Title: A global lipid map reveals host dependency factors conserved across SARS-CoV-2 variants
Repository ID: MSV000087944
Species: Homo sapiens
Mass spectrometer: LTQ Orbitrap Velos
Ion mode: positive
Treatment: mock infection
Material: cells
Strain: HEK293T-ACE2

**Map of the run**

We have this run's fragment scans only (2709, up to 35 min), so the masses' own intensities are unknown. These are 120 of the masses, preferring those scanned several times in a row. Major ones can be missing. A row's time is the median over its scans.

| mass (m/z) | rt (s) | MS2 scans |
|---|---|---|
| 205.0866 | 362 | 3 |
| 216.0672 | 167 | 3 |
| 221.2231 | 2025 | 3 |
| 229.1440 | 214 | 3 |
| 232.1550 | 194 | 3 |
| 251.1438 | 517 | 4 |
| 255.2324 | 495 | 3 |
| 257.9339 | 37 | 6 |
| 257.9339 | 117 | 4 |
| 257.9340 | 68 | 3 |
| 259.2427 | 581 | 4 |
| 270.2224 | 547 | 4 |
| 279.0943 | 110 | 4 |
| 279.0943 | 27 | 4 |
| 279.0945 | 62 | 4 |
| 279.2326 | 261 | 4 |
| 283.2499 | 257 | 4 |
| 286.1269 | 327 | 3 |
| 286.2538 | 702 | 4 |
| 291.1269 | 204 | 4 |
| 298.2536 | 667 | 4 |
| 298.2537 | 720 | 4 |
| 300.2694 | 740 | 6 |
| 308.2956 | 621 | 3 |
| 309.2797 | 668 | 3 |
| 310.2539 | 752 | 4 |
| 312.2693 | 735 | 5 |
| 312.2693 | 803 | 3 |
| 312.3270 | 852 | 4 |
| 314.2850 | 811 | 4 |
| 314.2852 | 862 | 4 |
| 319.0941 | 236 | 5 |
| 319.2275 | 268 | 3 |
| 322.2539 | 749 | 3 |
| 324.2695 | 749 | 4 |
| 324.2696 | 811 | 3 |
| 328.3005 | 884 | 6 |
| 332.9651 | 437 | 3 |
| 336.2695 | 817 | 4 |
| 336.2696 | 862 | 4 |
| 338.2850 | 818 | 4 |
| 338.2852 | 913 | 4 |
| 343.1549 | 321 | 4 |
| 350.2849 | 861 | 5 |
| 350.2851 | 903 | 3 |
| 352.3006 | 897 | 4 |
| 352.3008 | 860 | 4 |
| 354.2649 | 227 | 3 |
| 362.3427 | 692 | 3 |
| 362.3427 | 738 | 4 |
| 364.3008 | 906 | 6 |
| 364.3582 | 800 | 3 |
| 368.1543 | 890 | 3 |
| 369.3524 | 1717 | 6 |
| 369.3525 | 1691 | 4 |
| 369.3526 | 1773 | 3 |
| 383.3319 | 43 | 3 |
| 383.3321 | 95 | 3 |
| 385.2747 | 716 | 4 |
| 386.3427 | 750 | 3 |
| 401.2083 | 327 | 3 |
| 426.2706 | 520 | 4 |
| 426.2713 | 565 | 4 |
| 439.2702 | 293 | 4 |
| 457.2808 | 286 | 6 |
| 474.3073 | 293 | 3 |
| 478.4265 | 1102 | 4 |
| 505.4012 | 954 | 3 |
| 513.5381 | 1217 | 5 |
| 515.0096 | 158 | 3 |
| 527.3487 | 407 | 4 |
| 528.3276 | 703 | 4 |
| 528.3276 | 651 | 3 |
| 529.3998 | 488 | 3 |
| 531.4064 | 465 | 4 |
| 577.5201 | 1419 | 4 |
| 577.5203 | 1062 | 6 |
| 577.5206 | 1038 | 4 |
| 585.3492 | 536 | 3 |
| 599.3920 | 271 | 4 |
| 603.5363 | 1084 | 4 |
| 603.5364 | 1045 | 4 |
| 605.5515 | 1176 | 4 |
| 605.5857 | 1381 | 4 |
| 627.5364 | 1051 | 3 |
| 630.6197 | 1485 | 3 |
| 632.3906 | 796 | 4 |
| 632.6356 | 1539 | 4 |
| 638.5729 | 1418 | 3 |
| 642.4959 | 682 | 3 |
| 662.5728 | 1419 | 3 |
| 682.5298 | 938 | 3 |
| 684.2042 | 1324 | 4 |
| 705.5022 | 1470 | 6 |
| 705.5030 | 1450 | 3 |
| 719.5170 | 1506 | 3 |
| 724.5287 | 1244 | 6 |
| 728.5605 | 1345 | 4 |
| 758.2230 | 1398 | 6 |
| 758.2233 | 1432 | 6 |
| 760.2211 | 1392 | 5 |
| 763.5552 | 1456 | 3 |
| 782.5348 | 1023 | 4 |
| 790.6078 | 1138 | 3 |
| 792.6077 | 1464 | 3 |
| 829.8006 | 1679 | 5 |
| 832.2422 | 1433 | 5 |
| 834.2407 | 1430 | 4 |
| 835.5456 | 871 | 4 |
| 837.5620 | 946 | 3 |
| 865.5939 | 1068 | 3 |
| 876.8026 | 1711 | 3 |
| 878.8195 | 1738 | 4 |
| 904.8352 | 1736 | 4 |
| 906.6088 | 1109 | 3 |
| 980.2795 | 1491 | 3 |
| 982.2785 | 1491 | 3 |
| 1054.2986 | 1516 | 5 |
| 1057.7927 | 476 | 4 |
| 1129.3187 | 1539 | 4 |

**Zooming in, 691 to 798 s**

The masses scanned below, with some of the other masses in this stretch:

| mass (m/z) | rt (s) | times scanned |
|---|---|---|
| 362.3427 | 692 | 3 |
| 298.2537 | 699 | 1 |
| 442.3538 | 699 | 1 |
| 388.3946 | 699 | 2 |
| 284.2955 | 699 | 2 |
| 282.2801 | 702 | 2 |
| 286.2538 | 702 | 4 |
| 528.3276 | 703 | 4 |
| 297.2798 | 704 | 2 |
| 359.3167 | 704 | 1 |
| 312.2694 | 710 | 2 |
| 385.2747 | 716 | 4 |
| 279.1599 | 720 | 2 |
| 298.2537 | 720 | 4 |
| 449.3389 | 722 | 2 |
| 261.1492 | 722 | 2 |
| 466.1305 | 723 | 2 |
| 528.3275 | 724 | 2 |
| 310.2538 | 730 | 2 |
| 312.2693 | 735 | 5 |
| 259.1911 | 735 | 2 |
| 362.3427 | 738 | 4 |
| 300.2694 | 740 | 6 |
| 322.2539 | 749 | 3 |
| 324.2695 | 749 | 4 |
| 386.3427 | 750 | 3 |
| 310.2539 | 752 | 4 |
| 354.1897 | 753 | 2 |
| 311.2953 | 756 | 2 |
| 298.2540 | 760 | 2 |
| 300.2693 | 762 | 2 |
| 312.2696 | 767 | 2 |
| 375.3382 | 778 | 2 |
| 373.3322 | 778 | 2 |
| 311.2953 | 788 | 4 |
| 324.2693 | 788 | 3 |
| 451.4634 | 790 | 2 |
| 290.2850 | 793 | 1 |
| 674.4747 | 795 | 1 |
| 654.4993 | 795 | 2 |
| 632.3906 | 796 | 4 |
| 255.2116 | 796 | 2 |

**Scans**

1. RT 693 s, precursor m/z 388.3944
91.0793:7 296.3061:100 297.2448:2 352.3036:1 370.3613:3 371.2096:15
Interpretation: Ion formula C27H50N+; adduct and structure open. This scan alone may not settle the call.

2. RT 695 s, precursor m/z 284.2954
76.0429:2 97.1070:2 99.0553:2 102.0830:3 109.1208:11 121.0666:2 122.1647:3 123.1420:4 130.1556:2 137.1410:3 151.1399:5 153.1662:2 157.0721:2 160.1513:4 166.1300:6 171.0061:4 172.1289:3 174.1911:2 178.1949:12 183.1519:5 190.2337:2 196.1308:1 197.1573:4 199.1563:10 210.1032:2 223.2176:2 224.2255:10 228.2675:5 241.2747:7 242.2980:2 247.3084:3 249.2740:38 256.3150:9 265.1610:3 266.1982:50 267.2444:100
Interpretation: Best ion formula, uncertain: C18H38NO+. Some main peaks are unassigned, so the spectrum may be mixed.

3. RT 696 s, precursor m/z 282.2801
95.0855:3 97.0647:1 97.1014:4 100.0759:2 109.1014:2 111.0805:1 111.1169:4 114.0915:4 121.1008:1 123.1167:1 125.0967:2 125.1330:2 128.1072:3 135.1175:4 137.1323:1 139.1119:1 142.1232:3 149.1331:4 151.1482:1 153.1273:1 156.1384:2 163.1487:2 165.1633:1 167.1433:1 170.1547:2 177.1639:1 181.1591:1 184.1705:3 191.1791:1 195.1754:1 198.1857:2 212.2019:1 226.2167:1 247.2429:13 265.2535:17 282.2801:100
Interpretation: Tentatively the lipid FA 18:1 amide (C18H35NO, [M+H]+). Estimated probability 0.61.
Assigned peaks:
95.0855 C7H11+ loss of C11H25NO
97.0647 C6H9O+ loss of C12H27N
97.1014 C7H13+ loss of C11H23NO
100.0759 C5H10NO+ loss of C13H26
109.1014 C8H13+ loss of C10H23NO
111.0805 C7H11O+ loss of C11H25N
111.1169 C8H15+ loss of C10H21NO
114.0915 C6H12NO+ loss of C12H24
121.1008 C9H13+
123.1167 C9H15+ loss of C9H21NO
125.0967 C8H13O+ loss of C10H23N
125.1330 C9H17+ loss of C9H19NO
128.1072 C7H14NO+ loss of C11H22
135.1175 C10H15+
137.1323 C10H17+ loss of C8H19NO
139.1119 C9H15O+ loss of C9H21N
142.1232 C8H16NO+ loss of C10H20
149.1331 C11H17+
151.1482 C11H19+ loss of C7H17NO
153.1273 C10H17O+ loss of C8H19N
156.1384 C9H18NO+ loss of C9H18
165.1633 C12H21+ loss of C6H15NO
167.1433 C11H19O+ loss of C7H17N
170.1547 C10H20NO+ loss of C8H16
184.1705 C11H22NO+ loss of C7H14
195.1754 C13H23O+ loss of C5H13N
198.1857 C12H24NO+ loss of C6H12
212.2019 C13H26NO+ loss of C5H10
226.2167 C14H28NO+ loss of C4H8
247.2429 C18H31+ loss of H2O + NH3
265.2535 C18H33O+ loss of NH3
282.2801 C18H36NO+ precursor

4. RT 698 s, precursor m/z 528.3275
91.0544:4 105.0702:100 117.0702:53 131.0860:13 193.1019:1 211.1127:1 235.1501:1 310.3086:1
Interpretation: Formula candidates: C38H42NO+, score 0.71. Top candidate: [M+H]+ of C38H41NO. If C38H42NO+: assigned ions: 131.0860 C10H11+, 117.0702 C9H9+, 105.0702 C8H9+, 91.0544 C7H7+.

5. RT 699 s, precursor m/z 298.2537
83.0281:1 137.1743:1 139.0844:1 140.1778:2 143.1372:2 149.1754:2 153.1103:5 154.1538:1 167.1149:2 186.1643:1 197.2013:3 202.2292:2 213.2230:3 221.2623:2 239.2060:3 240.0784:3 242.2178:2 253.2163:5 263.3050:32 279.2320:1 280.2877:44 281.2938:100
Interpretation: Ion formula C21H32N+; adduct and structure open. This scan alone may not settle the call. Some main peaks are unassigned, so the spectrum may be mixed.

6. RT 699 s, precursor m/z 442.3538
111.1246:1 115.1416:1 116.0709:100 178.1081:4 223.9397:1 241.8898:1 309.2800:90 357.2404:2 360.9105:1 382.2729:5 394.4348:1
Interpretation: Likely formula C25H47NO5 ([M+H]+, ion C25H48NO5+). Estimated probability 0.74.
Assigned peaks:
116.0709 C5H10NO2+
178.1081 C7H16NO4+
309.2800 C20H37O2+ loss of C5H11NO3

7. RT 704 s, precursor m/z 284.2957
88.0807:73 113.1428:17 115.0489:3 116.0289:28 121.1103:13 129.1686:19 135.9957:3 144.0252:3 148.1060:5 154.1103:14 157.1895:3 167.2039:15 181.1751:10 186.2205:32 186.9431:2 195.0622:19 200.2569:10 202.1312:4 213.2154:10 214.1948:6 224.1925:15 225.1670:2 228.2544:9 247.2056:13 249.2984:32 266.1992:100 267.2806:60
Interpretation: Best ion formula, uncertain: C18H38NO+. Some main peaks are unassigned, so the spectrum may be mixed.

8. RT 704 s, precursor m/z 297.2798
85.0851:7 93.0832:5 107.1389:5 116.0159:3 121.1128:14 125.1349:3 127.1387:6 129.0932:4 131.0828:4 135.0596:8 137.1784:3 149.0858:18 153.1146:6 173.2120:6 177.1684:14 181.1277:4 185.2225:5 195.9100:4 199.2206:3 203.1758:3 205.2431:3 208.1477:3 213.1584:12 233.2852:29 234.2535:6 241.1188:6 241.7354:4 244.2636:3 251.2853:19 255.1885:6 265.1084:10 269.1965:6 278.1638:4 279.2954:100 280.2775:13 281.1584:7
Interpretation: Ion formula C19H37O2+; adduct and structure open. May be an in-source fragment. Some main peaks are unassigned, so the spectrum may be mixed.

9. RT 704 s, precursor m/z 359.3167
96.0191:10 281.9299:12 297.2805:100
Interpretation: Ion formula C21H43O4+; adduct and structure open. Estimated probability 0.93.
Ranked candidates for C21H42O4 [M+H]+:
2-(2-hydroxyethoxy)ethyl heptadecanoate, CCCCCCCCCCCCCCCCC(=O)OCCOCCO 20%
other 80%
Assigned peaks:
297.2805 C19H37O2+ loss of C2H6O2

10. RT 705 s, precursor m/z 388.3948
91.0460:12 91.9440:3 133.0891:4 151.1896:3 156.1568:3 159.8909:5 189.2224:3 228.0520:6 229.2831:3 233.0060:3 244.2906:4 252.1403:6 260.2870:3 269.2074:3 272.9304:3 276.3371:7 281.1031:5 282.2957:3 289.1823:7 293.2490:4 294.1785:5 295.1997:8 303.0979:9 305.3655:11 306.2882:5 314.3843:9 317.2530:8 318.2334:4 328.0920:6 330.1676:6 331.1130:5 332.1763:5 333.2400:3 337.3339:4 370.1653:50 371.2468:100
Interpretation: Best ion formula, uncertain: C27H50N+.

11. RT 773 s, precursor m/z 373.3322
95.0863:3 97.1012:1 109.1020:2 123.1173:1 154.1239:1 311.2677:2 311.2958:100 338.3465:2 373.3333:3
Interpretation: Tentatively 2-(2-hydroxyethoxy)ethyl octadecanoate, CCCCCCCCCCCCCCCCCC(=O)OCCOCCO or a related isomer (C22H44O4, [M+H]+). Estimated probability 0.60.
Assigned peaks:
311.2958 C20H39O2+ loss of C2H6O2
373.3333 C22H45O4+ precursor

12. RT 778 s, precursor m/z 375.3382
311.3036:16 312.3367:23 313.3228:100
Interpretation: Best ion formula, uncertain: C24H43N2O+.

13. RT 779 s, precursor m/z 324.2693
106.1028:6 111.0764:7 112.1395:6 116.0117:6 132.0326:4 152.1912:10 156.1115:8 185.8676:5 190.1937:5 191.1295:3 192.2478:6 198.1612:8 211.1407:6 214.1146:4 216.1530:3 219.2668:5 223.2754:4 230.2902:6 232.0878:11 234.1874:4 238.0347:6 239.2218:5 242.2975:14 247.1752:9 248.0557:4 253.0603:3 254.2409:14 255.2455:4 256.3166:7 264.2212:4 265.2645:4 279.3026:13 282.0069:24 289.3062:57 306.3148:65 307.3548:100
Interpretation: Best ion formula, uncertain: C23H34N+. This scan alone may not settle the call. Some main peaks are unassigned, so the spectrum may be mixed.

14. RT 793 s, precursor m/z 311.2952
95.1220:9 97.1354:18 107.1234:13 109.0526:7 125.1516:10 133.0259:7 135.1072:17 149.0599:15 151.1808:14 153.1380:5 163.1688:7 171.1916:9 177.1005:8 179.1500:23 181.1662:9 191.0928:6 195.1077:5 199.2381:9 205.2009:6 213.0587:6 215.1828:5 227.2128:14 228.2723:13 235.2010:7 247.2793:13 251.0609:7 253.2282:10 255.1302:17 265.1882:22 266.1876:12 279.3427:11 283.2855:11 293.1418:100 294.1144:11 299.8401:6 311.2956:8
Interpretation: Best ion formula, uncertain: C20H39O2+. Some main peaks are unassigned, so the spectrum may be mixed.

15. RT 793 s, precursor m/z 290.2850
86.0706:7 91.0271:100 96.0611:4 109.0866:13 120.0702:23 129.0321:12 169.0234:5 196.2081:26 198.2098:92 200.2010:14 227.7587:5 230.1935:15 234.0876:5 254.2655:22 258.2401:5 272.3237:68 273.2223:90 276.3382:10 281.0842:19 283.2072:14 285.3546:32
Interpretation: Ion formula C20H36N+; adduct and structure open. This scan alone may not settle the call. Some main peaks are unassigned, so the spectrum may be mixed.

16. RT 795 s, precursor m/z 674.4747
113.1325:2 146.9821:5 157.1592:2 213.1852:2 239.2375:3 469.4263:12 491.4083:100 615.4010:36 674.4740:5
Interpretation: Likely formula C34H70NO8P ([M+Na]+, ion C34H70NNaO8P+). Estimated probability 0.89.
Ranked candidates for C34H70NO8P [M+Na]+:
CCCCCCCCCCCCCCCC(=O)OC(COCCCCCCCCCCO)COP(=O)([O-])OCC[N+](C)(C)C (in silico) 5%
CCCCCCCCCCCCCCCC(=O)OCC(COP(=O)([O-])OCC[N+](C)(C)C)OCCOCCCCCCCC (in silico) 5%
other 90%
Assigned peaks:
146.9821 C2H5NaO4P+
469.4263 C29H57O4+
491.4083 C29H56NaO4+ loss of C5H14NO4P
615.4010 C31H61NaO8P+ loss of C3H9N
674.4740 C34H70NNaO8P+ precursor

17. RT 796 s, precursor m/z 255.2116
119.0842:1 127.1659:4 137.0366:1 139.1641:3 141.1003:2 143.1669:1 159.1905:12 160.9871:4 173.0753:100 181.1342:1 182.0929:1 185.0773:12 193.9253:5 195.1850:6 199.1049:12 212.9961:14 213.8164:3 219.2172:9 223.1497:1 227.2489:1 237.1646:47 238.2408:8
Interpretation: Best ion formula, uncertain: C19H27+. This scan alone may not settle the call. Some main peaks are unassigned, so the spectrum may be mixed.

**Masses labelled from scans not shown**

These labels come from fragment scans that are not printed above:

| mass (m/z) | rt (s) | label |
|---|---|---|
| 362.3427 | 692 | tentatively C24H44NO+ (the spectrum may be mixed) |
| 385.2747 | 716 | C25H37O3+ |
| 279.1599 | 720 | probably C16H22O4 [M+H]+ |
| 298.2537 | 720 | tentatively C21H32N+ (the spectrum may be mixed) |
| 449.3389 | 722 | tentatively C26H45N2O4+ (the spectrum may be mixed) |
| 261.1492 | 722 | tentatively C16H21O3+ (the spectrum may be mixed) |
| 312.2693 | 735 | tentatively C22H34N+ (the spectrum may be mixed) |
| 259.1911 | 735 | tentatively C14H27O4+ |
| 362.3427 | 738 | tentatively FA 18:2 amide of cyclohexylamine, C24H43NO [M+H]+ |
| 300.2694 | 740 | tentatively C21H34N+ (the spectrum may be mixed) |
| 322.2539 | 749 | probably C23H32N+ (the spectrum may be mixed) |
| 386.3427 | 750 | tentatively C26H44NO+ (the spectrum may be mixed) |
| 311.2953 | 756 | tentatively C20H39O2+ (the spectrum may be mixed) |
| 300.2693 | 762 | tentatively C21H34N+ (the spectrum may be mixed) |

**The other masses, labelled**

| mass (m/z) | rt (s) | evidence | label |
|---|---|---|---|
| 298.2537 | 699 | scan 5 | probably C21H32N+ (the spectrum may be mixed) |
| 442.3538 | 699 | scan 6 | probably C25H47NO5 [M+H]+ |
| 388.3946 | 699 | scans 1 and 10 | probably C27H50N+ |
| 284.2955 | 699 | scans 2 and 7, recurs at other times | tentatively C18H38NO+ (the spectrum may be mixed) (perhaps background, or a peak's tail) |
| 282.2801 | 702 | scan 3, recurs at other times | tentatively FA 18:1 amide, C18H35NO [M+H]+, usually a lab contaminant (perhaps background, or a peak's tail) |
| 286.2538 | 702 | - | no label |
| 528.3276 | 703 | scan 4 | no label |
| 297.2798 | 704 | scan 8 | probably C19H37O2+ (the spectrum may be mixed) |
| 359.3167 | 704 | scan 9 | C21H43O4+ |
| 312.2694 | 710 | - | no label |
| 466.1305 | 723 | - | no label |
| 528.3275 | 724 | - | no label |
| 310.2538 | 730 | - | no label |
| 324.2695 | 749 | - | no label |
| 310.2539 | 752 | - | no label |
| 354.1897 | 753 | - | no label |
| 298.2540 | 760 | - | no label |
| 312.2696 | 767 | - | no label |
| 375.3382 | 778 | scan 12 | tentatively C24H43N2O+ |
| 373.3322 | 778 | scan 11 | tentatively 2-(2-hydroxyethoxy)ethyl octadecanoate or an isomer, C22H44O4 [M+H]+, usually a lab contaminant |
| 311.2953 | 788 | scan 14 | tentatively C20H39O2+ (the spectrum may be mixed) |
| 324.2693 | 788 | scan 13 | tentatively C23H34N+ (the spectrum may be mixed) |
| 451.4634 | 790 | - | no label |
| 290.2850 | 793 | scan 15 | probably C20H36N+ (the spectrum may be mixed) |
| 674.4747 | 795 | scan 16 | probably C34H70NO8P [M+Na]+ |
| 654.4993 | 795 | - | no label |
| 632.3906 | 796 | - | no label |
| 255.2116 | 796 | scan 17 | tentatively C19H27+ (the spectrum may be mixed) |